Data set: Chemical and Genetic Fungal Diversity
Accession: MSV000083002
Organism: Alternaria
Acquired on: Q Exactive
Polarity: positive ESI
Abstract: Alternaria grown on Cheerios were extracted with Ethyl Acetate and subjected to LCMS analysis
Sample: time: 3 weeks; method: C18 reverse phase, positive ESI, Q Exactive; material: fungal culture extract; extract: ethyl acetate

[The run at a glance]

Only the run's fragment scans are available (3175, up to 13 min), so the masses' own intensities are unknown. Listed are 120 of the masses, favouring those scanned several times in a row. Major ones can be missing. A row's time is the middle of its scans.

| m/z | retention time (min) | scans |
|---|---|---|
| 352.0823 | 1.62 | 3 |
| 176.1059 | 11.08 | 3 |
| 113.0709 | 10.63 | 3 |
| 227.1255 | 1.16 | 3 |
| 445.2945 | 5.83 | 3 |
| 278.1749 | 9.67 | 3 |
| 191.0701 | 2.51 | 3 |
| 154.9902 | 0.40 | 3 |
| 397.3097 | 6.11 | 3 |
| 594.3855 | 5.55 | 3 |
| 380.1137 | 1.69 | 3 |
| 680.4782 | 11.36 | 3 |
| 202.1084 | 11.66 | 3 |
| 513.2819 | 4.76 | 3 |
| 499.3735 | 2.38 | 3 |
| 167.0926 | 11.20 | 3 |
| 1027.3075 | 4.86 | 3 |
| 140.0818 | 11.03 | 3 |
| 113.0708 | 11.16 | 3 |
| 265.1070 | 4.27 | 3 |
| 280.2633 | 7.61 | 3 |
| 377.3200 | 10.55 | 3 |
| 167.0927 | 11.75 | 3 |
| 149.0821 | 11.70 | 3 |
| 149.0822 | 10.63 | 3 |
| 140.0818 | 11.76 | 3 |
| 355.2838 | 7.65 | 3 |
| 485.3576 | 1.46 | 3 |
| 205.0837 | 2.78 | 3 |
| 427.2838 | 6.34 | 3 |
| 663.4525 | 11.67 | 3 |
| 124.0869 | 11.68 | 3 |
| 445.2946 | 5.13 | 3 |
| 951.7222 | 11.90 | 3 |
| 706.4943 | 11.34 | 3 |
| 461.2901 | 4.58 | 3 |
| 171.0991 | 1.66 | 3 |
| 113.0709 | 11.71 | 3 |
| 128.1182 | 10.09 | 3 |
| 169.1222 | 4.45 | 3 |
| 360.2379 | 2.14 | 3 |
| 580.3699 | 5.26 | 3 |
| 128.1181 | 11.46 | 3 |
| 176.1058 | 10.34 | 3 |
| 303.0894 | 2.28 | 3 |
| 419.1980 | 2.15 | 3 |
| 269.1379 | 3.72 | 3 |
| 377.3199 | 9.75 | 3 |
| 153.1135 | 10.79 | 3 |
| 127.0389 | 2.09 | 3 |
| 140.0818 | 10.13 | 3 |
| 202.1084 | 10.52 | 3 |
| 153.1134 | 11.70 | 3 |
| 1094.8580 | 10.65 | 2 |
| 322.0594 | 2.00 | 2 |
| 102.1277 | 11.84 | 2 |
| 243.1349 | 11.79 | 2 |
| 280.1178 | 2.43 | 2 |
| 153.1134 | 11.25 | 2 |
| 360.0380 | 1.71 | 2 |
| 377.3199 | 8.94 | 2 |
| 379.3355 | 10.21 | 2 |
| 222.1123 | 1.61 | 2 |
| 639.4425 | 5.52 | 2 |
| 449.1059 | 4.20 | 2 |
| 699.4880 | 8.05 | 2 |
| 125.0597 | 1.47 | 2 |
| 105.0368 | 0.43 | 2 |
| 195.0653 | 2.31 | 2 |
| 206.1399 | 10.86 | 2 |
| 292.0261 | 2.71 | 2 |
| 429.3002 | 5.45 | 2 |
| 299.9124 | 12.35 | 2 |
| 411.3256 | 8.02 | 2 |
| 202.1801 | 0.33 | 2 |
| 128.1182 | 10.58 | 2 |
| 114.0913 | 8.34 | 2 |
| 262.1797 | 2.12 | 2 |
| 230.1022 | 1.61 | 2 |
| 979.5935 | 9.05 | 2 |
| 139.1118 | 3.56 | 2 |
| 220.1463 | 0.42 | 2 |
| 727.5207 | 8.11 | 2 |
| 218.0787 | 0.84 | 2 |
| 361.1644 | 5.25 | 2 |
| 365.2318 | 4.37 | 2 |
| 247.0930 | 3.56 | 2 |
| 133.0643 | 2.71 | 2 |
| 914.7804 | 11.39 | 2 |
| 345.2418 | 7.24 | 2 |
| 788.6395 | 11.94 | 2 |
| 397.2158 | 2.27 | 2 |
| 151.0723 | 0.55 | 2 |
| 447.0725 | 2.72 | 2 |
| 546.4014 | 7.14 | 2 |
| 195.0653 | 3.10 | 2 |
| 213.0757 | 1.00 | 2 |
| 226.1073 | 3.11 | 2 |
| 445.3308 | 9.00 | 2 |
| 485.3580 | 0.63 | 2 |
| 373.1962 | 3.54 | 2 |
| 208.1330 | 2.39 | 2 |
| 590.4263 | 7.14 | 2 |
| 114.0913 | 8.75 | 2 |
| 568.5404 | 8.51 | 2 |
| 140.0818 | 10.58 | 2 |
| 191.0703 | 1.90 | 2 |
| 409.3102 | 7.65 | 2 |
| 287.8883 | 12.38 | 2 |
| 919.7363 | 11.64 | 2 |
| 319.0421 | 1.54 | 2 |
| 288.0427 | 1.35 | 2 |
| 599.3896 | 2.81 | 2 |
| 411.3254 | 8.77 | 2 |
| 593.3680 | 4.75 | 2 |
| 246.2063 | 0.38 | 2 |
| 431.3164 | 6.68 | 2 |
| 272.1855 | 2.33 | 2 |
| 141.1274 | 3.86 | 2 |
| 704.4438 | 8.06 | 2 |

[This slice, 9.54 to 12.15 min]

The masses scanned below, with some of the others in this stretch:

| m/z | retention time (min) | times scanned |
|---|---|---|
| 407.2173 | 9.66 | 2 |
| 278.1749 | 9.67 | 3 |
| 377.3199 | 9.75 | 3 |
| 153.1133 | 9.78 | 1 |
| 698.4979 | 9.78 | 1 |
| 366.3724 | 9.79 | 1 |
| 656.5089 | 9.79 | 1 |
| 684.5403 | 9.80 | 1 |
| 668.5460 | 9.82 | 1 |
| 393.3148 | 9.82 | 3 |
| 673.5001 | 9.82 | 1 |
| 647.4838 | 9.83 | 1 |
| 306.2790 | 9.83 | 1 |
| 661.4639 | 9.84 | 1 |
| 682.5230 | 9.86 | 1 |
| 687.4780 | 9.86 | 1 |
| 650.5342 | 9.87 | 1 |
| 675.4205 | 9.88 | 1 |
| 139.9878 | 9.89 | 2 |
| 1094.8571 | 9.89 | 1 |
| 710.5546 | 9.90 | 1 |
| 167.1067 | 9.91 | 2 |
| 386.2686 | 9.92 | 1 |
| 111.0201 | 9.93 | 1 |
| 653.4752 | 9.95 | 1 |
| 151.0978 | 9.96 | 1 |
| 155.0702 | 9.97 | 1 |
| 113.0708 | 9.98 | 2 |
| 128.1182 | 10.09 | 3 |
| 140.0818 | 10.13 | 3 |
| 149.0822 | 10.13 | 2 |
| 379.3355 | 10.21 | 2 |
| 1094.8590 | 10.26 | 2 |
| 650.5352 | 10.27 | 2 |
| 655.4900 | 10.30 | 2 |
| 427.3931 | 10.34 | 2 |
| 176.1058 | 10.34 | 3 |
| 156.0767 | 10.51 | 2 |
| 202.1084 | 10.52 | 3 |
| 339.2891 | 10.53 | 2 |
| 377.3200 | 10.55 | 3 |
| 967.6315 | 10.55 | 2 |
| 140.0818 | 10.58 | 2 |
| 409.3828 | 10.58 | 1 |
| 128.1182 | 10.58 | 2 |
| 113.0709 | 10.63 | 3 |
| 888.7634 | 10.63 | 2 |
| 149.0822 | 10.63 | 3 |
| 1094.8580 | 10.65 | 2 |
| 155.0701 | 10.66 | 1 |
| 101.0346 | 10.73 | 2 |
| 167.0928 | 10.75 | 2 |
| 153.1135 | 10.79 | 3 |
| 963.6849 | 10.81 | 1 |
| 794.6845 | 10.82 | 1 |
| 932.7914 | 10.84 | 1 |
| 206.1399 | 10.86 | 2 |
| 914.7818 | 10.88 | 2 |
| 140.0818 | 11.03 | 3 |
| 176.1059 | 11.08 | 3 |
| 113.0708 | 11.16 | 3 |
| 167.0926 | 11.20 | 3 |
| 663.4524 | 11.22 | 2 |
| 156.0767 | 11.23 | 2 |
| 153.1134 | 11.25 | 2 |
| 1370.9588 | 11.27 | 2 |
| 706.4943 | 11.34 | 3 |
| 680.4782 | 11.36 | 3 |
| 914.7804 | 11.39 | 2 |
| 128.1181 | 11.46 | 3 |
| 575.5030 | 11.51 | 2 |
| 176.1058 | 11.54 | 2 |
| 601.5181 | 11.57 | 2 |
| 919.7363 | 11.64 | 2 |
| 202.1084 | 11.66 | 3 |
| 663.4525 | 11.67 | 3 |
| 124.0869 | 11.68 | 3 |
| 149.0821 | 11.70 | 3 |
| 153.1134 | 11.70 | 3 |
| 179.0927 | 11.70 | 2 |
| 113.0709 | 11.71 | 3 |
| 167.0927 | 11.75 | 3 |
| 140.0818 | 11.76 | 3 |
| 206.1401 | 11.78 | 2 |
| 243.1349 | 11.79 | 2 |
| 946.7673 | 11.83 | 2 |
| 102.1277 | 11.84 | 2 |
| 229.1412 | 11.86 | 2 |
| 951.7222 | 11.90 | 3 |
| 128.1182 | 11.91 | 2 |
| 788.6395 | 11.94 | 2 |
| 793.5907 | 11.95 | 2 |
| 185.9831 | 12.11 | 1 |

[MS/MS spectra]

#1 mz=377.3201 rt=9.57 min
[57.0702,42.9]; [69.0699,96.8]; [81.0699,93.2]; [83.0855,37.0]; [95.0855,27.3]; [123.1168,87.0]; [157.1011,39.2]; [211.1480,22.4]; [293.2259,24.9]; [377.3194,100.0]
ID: C28H41+; most likely C28H44O2 as [M+H-2H2O]+. No structure assigned. Class: Steroids and steroid derivatives.
Peak assignments: m/z 57.0702 C4H9+ | m/z 69.0699 C5H9+ | m/z 81.0699 C6H9+ | m/z 83.0855 C6H11+ | m/z 95.0855 C7H11+ | m/z 123.1168 C9H15+ | m/z 157.1011 C12H13+ | m/z 211.1480 C16H19+ (C12H22 lost) | m/z 293.2259 C22H29+ (C6H12 lost) | m/z 377.3194 C28H41+ (precursor)
Structure candidates for C28H44O2 [M+H-2H2O]+, most likely first: 5,6-Epoxyergosterol, CC(C)C(C)C=CC(C)C1CCC2C3=CC4OC45CC(O)CCC5(C)C3CCC21C 20% | CC(C)C(C)C=CC(C)C1CCC2C3=CCC4(O)CC(O)CCC4(C)C3=CCC21C (in silico) 4% | CC(C)C(C)C=CC(C)C1CCC2C3=CC(O)C4=CC(O)CCC4(C)C3CCC21C (in silico) 4% | not listed 72%

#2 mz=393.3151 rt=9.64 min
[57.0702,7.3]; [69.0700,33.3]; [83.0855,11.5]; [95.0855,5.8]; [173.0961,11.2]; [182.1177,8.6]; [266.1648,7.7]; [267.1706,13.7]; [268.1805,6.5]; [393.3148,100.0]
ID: [M+H]+ of C28H40O; best candidate, uncertain: Ergosta-4,6,8(14),22-tetraen-3-one, CC(C)C(C)C=CC(C)C1CCC2=C3C=CC4=CC(=O)CCC4(C)C3CCC21C.
Peak assignments: m/z 57.0702 C4H9+ | m/z 69.0700 C5H9+ | m/z 83.0855 C6H11+ | m/z 95.0855 C7H11+ | m/z 173.0961 C12H13O+ | m/z 393.3148 C28H41O+ (precursor)
Structure candidates for C28H40O [M+H]+, most likely first: Ergosta-4,6,8(14),22-tetraen-3-one, CC(C)C(C)C=CC(C)C1CCC2=C3C=CC4=CC(=O)CCC4(C)C3CCC21C 61% | not listed 39%

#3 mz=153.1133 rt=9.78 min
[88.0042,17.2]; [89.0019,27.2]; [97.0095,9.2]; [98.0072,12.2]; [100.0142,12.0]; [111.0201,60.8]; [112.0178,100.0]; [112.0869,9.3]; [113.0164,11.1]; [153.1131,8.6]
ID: Composition C7H13N4+; not identified further. A better scan would help confirm this. Some main peaks are unassigned, so the spectrum may be mixed.

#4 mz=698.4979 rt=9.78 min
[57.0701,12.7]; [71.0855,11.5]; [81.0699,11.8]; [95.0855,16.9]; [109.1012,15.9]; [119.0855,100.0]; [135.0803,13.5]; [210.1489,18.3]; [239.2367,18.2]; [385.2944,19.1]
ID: Formula candidates: C42H68NO7+, score 0.83. The first would be C42H67NO7 as [M+H]+. Under C42H68NO7+: assigned product ions: 385.2944 C22H41O5+, 239.2367 C16H31O+, 210.1489 C12H20NO2+, 135.0803 C9H11O+, 119.0855 C9H11+, 109.1012 C8H13+, 95.0855 C7H11+, 81.0699 C6H9+, 71.0855 C5H11+, 57.0701 C4H9+.

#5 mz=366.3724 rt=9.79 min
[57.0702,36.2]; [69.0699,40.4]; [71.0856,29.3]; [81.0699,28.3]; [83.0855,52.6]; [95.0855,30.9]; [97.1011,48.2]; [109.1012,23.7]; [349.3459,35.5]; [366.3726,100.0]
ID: C24H48NO+; most likely C24H47NO as [M+H]+. No structure assigned. Class: Fatty Acyls.
Peak assignments: m/z 57.0702 C4H9+ | m/z 69.0699 C5H9+ | m/z 71.0856 C5H11+ | m/z 81.0699 C6H9+ | m/z 83.0855 C6H11+ | m/z 95.0855 C7H11+ | m/z 97.1011 C7H13+ | m/z 109.1012 C8H13+ | m/z 349.3459 C24H45O+ (NH3 lost) | m/z 366.3726 C24H48NO+ (precursor)

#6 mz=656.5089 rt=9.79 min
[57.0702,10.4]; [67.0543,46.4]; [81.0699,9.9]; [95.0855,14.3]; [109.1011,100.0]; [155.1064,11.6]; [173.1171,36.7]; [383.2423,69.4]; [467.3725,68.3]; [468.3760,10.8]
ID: C37H70NO8+; most likely C37H66O8 as [M+NH4]+. No structure assigned. Class: Glycerolipids.
Peak assignments: m/z 57.0702 C4H9+ | m/z 67.0543 C5H7+ | m/z 81.0699 C6H9+ | m/z 95.0855 C7H11+ | m/z 109.1011 C8H13+ | m/z 155.1064 C9H15O2+ | m/z 173.1171 C9H17O3+ | m/z 383.2423 C21H35O6+ | m/z 467.3725 C28H51O5+ (C9H19NO3 lost)

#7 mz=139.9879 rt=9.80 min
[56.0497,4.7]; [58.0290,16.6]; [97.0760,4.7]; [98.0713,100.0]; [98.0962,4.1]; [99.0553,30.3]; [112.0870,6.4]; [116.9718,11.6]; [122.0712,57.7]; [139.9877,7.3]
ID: Unknown.

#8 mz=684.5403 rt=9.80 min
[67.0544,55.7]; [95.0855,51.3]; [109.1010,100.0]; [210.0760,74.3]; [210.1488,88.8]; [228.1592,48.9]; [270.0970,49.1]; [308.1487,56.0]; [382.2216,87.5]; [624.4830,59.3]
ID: Ion formula probably C39H74NO8+. A better scan would help confirm this.
Peak assignments: m/z 67.0544 C5H7+ | m/z 95.0855 C7H11+ | m/z 109.1010 C8H13+ | m/z 210.0760 C10H12NO4+ | m/z 210.1488 C12H20NO2+ | m/z 228.1592 C12H22NO3+ | m/z 270.0970 C12H16NO6+ | m/z 308.1487 C16H22NO5+ | m/z 624.4830 C36H66NO7+ (C3H8O lost)

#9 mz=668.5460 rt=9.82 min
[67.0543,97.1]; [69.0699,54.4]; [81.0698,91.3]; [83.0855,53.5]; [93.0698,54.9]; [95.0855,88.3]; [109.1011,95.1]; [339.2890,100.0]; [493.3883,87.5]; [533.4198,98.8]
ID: Ion formula probably C39H74NO7+.
Peak assignments: m/z 67.0543 C5H7+ | m/z 69.0699 C5H9+ | m/z 81.0698 C6H9+ | m/z 83.0855 C6H11+ | m/z 93.0698 C7H9+ | m/z 95.0855 C7H11+ | m/z 109.1011 C8H13+ | m/z 339.2890 C21H39O3+ | m/z 493.3883 C30H53O5+ (C9H21NO2 lost)

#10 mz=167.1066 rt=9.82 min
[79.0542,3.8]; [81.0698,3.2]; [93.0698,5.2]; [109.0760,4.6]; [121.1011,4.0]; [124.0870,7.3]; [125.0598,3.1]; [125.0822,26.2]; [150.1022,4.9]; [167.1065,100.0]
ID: C10H15O2+; most likely C10H14O2 as [M+H]+. No structure assigned.

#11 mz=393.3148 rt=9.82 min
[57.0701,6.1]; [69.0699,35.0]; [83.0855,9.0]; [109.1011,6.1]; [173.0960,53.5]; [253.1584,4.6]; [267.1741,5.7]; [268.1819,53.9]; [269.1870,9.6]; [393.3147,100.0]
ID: [M+H]+ of C28H40O; best candidate, uncertain: Ergosta-4,6,8(14),22-tetraen-3-one, CC(C)C(C)C=CC(C)C1CCC2=C3C=CC4=CC(=O)CCC4(C)C3CCC21C.
Peak assignments: m/z 57.0701 C4H9+ | m/z 69.0699 C5H9+ | m/z 83.0855 C6H11+ | m/z 109.1011 C8H13+ | m/z 173.0960 C12H13O+ | m/z 253.1584 C18H21O+ (C10H20 lost) | m/z 267.1741 C19H23O+ (C9H18 lost) | m/z 268.1819 C19H24O+• | m/z 393.3147 C28H41O+ (precursor)
Structure candidates for C28H40O [M+H]+, most likely first: Ergosta-4,6,8(14),22-tetraen-3-one, CC(C)C(C)C=CC(C)C1CCC2=C3C=CC4=CC(=O)CCC4(C)C3CCC21C 66% | not listed 34%

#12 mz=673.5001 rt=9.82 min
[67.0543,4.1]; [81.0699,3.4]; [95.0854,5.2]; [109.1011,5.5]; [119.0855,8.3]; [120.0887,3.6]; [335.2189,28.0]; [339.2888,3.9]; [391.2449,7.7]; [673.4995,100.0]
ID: Ion formula probably C39H70NaO7+.
Peak assignments: m/z 67.0543 C5H7+ | m/z 81.0699 C6H9+ | m/z 95.0854 C7H11+ | m/z 109.1011 C8H13+ | m/z 119.0855 C9H11+ | m/z 335.2189 C18H32NaO4+ | m/z 339.2888 C21H39O3+ | m/z 391.2449 C21H36NaO5+ | m/z 673.4995 C39H70NaO7+ (precursor)

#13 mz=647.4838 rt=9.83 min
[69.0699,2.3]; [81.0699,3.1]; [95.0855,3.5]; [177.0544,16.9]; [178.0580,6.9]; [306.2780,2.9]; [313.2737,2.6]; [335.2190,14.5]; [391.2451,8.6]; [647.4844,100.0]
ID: C37H68NaO7+; most likely C37H68O7 as [M+Na]+. No structure assigned. A better scan would help confirm this.
Peak assignments: m/z 69.0699 C5H9+ | m/z 81.0699 C6H9+ | m/z 95.0855 C7H11+ | m/z 177.0544 C10H9O3+ | m/z 313.2737 C19H37O3+ | m/z 335.2190 C18H32NaO4+ | m/z 391.2451 C21H36NaO5+ | m/z 647.4844 C37H68NaO7+ (precursor)

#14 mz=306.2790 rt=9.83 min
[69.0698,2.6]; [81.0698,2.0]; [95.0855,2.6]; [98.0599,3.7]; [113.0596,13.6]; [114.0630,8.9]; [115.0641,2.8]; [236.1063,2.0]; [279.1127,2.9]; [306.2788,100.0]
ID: Composition C20H36NO+; not identified further. May be an in-source fragment.

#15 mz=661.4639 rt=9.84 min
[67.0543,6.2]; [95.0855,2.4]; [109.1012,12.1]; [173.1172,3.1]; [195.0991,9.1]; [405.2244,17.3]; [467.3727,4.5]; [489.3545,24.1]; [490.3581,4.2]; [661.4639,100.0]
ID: Elutes with scan 6, and together they fit one molecule, C37H66O8, as [M+NH4]+ there and [M+Na]+ here. The ion is then C37H66NaO8+.
Peak assignments: m/z 67.0543 C5H7+ | m/z 95.0855 C7H11+ | m/z 109.1012 C8H13+ | m/z 173.1172 C9H17O3+ | m/z 195.0991 C9H16NaO3+ | m/z 405.2244 C21H34NaO6+ | m/z 467.3727 C28H51O5+ (C9H15NaO3 lost) | m/z 489.3545 C28H50NaO5+ (C9H16O3 lost) | m/z 661.4639 C37H66NaO8+ (precursor)

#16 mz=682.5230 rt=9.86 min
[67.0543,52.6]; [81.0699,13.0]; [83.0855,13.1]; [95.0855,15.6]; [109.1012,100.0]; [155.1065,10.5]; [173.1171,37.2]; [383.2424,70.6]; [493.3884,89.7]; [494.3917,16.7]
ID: Ion formula probably C39H72NO8+.
Peak assignments: m/z 67.0543 C5H7+ | m/z 81.0699 C6H9+ | m/z 83.0855 C6H11+ | m/z 95.0855 C7H11+ | m/z 109.1012 C8H13+ | m/z 155.1065 C9H15O2+ | m/z 173.1171 C9H17O3+ | m/z 383.2424 C21H35O6+ | m/z 493.3884 C30H53O5+ (C9H19NO3 lost)

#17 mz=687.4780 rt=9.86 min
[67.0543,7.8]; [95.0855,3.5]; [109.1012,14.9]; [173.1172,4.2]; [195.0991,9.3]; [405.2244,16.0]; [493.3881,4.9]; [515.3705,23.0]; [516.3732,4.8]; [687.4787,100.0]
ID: Ion formula probably C39H68NaO8+.
Peak assignments: m/z 67.0543 C5H7+ | m/z 95.0855 C7H11+ | m/z 109.1012 C8H13+ | m/z 173.1172 C9H17O3+ | m/z 195.0991 C9H16NaO3+ | m/z 405.2244 C21H34NaO6+ | m/z 493.3881 C30H53O5+ (C9H15NaO3 lost) | m/z 515.3705 C30H52NaO5+ (C9H16O3 lost) | m/z 687.4787 C39H68NaO8+ (precursor)

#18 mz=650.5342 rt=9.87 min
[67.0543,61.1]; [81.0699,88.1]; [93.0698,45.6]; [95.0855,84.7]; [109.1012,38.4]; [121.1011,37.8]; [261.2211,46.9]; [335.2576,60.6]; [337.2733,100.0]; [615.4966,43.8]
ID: Ion formula probably C39H72NO6+.
Peak assignments: m/z 67.0543 C5H7+ | m/z 81.0699 C6H9+ | m/z 93.0698 C7H9+ | m/z 95.0855 C7H11+ | m/z 109.1012 C8H13+ | m/z 121.1011 C9H13+ | m/z 261.2211 C18H29O+ | m/z 335.2576 C21H35O3+ | m/z 337.2733 C21H37O3+ | m/z 615.4966 C39H67O5+ (H2O + NH3 lost)

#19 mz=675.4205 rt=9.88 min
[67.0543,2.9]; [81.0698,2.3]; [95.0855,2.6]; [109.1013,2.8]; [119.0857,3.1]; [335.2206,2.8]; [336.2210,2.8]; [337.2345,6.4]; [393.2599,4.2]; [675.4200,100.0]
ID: Fragments with one fitting formula: 119.0857 C9H11+, 109.1013 C8H13+, 95.0855 C7H11+, 81.0698 C6H9+, 67.0543 C5H7+.

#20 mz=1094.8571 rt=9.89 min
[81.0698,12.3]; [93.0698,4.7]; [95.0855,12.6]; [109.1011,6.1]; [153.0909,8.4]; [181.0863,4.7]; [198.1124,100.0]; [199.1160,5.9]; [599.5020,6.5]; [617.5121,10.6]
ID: Fragments with one fitting formula: 153.0909 C9H13O2+, 109.1011 C8H13+, 95.0855 C7H11+, 81.0698 C6H9+.

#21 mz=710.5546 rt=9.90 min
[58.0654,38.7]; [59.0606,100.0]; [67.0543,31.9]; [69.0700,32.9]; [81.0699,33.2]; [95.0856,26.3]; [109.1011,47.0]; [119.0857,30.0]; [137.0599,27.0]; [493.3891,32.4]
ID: Ion formula probably C41H76NO8+. A better scan would help confirm this.
Peak assignments: m/z 58.0654 C3H8N+ | m/z 67.0543 C5H7+ | m/z 69.0700 C5H9+ | m/z 81.0699 C6H9+ | m/z 95.0856 C7H11+ | m/z 109.1011 C8H13+ | m/z 119.0857 C9H11+ | m/z 137.0599 C8H9O2+ | m/z 493.3891 C30H53O5+

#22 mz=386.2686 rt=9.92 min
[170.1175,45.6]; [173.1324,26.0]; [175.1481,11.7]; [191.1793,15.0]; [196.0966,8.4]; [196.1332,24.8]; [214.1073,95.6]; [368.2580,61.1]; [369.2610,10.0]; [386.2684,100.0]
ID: C24H36NO3+; most likely C24H35NO3 as [M+H]+. No structure assigned.
Peak assignments: m/z 170.1175 C9H16NO2+ | m/z 173.1324 C13H17+ | m/z 175.1481 C13H19+ | m/z 191.1793 C14H23+ (C10H13NO3 lost) | m/z 196.0966 C10H14NO3+ (C14H22 lost) | m/z 196.1332 C11H18NO2+ (C13H18O lost) | m/z 368.2580 C24H34NO2+ (H2O lost) | m/z 386.2684 C24H36NO3+ (precursor)

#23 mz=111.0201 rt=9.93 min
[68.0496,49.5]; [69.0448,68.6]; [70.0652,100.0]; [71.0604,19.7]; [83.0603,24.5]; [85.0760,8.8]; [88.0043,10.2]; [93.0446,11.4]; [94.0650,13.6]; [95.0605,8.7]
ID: No confident match or formula.

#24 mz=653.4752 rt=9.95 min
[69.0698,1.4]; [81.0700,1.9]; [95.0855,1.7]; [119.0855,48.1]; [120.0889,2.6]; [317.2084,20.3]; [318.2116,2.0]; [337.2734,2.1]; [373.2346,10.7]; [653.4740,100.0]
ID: Ion formula probably C39H66NaO6+.
Peak assignments: m/z 119.0855 C9H11+ | m/z 317.2084 C18H30NaO3+ | m/z 337.2734 C21H37O3+ | m/z 373.2346 C21H34NaO4+ | m/z 653.4740 C39H66NaO6+ (precursor)

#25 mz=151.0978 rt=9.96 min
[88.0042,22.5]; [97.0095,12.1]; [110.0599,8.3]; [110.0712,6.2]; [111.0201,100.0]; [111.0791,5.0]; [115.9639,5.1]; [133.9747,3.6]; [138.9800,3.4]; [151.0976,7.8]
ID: Ion formula probably C7H11N4+. Some main peaks are unassigned, so the spectrum may be mixed.

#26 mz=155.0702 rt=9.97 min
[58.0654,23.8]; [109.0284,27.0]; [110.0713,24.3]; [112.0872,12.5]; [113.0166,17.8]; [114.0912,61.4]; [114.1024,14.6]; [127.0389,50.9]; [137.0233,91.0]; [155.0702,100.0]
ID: C8H11O3+; most likely C8H10O3 as [M+H]+. No structure assigned.

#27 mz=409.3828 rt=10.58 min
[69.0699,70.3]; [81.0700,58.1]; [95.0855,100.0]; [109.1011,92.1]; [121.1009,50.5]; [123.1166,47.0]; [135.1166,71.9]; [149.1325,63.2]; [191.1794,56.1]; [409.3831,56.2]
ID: Composition C30H49+; not identified further.
Peak assignments: m/z 69.0699 C5H9+ | m/z 81.0700 C6H9+ | m/z 95.0855 C7H11+ | m/z 109.1011 C8H13+ | m/z 121.1009 C9H13+ | m/z 123.1166 C9H15+ | m/z 135.1166 C10H15+ | m/z 149.1325 C11H17+ | m/z 191.1794 C14H23+ | m/z 409.3831 C30H49+ (precursor)

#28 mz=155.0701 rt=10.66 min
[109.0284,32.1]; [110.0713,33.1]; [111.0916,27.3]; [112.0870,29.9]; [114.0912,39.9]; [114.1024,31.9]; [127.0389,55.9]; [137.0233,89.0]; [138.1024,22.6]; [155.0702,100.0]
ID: Neutral losses: C2H4 to 127.0389, C2H6O to 109.0284. Fragments with one fitting formula: 127.0389 C6H7O3+, 110.0713 C5H8N3+, 109.0284 C6H5O2+.

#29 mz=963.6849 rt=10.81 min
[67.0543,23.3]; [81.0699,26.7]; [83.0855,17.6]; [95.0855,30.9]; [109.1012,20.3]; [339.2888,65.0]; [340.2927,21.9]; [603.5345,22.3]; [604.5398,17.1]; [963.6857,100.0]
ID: Fragments with one fitting formula: 109.1012 C8H13+, 95.0855 C7H11+, 83.0855 C6H11+, 81.0699 C6H9+, 67.0543 C5H7+.

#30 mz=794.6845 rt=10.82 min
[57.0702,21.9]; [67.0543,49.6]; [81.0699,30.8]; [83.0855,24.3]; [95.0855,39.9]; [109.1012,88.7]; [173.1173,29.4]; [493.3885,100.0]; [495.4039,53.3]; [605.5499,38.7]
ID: Ion formula probably C48H92NO7+.
Peak assignments: m/z 57.0702 C4H9+ | m/z 67.0543 C5H7+ | m/z 81.0699 C6H9+ | m/z 83.0855 C6H11+ | m/z 95.0855 C7H11+ | m/z 109.1012 C8H13+ | m/z 173.1173 C9H17O3+ | m/z 493.3885 C30H53O5+ | m/z 495.4039 C30H55O5+ | m/z 605.5499 C39H73O4+ (C9H19NO3 lost)

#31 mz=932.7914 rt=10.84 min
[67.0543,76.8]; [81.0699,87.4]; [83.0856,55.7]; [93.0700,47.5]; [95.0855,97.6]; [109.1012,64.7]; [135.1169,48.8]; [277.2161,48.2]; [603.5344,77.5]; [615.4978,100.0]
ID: Composition C57H106NO8+; not identified further. Class: Glycerolipids.
Peak assignments: m/z 67.0543 C5H7+ | m/z 81.0699 C6H9+ | m/z 83.0856 C6H11+ | m/z 93.0700 C7H9+ | m/z 95.0855 C7H11+ | m/z 109.1012 C8H13+ | m/z 135.1169 C10H15+ | m/z 277.2161 C18H29O2+ | m/z 603.5344 C39H71O4+ | m/z 615.4978 C39H67O5+

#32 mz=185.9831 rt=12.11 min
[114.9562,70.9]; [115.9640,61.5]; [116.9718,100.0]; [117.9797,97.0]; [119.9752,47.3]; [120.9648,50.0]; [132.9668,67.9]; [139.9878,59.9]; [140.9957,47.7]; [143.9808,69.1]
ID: Likely inorganic or metal-containing ion.

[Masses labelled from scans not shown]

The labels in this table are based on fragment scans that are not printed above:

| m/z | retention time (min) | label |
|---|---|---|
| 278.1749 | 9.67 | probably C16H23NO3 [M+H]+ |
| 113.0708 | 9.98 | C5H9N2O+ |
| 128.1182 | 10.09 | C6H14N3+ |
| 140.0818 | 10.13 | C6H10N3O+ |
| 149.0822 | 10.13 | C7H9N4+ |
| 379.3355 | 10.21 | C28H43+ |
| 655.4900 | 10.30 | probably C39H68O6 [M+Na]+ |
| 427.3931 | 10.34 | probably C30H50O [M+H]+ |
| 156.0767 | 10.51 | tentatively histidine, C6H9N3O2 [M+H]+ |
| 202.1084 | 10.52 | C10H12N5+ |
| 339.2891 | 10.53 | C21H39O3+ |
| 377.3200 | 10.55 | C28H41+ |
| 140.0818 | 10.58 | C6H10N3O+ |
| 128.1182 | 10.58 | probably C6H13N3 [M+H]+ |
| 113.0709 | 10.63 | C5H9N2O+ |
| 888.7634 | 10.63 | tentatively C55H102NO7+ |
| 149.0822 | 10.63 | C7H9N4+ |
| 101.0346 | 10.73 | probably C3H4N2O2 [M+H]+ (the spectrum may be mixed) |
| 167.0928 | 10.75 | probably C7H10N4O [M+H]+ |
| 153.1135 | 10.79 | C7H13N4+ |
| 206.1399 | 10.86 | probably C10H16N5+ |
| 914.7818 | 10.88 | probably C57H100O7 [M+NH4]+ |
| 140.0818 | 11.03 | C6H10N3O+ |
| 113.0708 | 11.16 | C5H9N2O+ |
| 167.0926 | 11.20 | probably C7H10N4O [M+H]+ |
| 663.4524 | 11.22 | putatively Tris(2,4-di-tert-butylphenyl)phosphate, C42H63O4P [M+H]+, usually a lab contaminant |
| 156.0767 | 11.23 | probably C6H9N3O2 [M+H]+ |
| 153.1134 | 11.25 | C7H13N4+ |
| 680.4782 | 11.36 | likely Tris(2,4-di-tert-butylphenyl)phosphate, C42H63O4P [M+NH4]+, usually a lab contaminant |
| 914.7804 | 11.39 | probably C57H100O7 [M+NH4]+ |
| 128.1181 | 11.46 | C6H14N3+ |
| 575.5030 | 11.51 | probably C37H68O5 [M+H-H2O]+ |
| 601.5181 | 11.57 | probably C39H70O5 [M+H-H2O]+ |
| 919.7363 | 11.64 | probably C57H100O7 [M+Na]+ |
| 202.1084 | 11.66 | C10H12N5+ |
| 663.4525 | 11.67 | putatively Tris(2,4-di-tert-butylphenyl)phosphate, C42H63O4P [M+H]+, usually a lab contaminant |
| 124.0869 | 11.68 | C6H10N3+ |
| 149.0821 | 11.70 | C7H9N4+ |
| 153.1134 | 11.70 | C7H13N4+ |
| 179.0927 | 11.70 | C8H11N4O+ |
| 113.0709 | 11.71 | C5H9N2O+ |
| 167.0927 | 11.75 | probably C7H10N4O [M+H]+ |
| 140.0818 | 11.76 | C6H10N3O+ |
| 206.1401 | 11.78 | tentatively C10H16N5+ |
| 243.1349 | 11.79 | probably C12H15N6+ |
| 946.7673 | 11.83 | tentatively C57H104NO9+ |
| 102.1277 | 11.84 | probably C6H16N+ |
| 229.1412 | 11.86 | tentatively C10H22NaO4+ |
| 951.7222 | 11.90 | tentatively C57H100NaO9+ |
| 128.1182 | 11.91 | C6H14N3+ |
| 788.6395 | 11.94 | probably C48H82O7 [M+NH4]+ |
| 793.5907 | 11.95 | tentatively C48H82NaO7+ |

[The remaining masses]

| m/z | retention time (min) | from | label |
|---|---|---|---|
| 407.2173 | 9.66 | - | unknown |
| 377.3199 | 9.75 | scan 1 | probably C28H44O2 [M+H-2H2O]+ |
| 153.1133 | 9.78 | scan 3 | probably C7H13N4+ (the spectrum may be mixed) |
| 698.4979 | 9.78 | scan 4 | unknown |
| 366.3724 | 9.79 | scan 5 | probably C24H47NO [M+H]+ |
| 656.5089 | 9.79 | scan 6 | probably C37H66O8 [M+NH4]+ |
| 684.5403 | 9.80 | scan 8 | tentatively C39H74NO8+ |
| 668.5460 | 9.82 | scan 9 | tentatively C39H74NO7+ |
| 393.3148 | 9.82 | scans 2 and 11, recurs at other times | tentatively Ergosta-4,6,8(14),22-tetraen-3-one, C28H40O [M+H]+ (perhaps background, or a peak's tail) |
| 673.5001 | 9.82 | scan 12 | tentatively C39H70NaO7+ |
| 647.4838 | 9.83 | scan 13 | probably C37H68O7 [M+Na]+ |
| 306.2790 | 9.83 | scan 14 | probably C20H36NO+ |
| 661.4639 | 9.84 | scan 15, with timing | probably [M+Na]+ of the molecule that gives 656.5089 (C37H66O8) |
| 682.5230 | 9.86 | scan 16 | tentatively C39H72NO8+ |
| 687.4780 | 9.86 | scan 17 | tentatively C39H68NaO8+ |
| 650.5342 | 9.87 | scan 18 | tentatively C39H72NO6+ |
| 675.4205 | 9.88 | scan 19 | unknown |
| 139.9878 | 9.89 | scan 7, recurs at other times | unknown (perhaps background, or a peak's tail) |
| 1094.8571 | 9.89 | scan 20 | unknown |
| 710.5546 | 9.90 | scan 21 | tentatively C41H76NO8+ |
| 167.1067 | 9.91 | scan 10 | probably C10H14O2 [M+H]+ |
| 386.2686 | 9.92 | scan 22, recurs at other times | probably C24H35NO3 [M+H]+ (perhaps background, or a peak's tail) |
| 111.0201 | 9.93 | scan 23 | unknown |
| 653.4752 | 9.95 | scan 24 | tentatively C39H66NaO6+ |
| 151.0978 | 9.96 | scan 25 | tentatively C7H11N4+ (the spectrum may be mixed) |
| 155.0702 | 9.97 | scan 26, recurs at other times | probably C8H10O3 [M+H]+ (perhaps background, or a peak's tail) |
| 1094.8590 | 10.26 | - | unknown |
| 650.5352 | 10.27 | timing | probably [M+NH4]+ of the molecule that gives 655.4900 (C39H68O6) |
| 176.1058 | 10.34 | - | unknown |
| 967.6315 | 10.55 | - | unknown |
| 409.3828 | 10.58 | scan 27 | C30H49+ |
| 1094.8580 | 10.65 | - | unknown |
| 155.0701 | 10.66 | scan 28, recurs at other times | unknown (perhaps background, or a peak's tail) |
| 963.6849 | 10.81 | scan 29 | unknown |
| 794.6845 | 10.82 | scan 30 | tentatively C48H92NO7+ |
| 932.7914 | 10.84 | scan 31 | C57H106NO8+ |
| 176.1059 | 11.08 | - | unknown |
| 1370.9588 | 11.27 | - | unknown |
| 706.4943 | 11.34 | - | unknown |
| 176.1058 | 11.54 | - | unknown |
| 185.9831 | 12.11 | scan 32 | probably an inorganic or metal-containing ion |

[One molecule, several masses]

- At 9.79 min, 2 masses probably come from one molecule, C37H66O8: 656.5089 [M+NH4]+ and 661.4639 [M+Na]+.
- At 10.30 min, 2 masses probably come from one molecule, C39H68O6: 655.4900 [M+Na]+ and 650.5352 [M+NH4]+.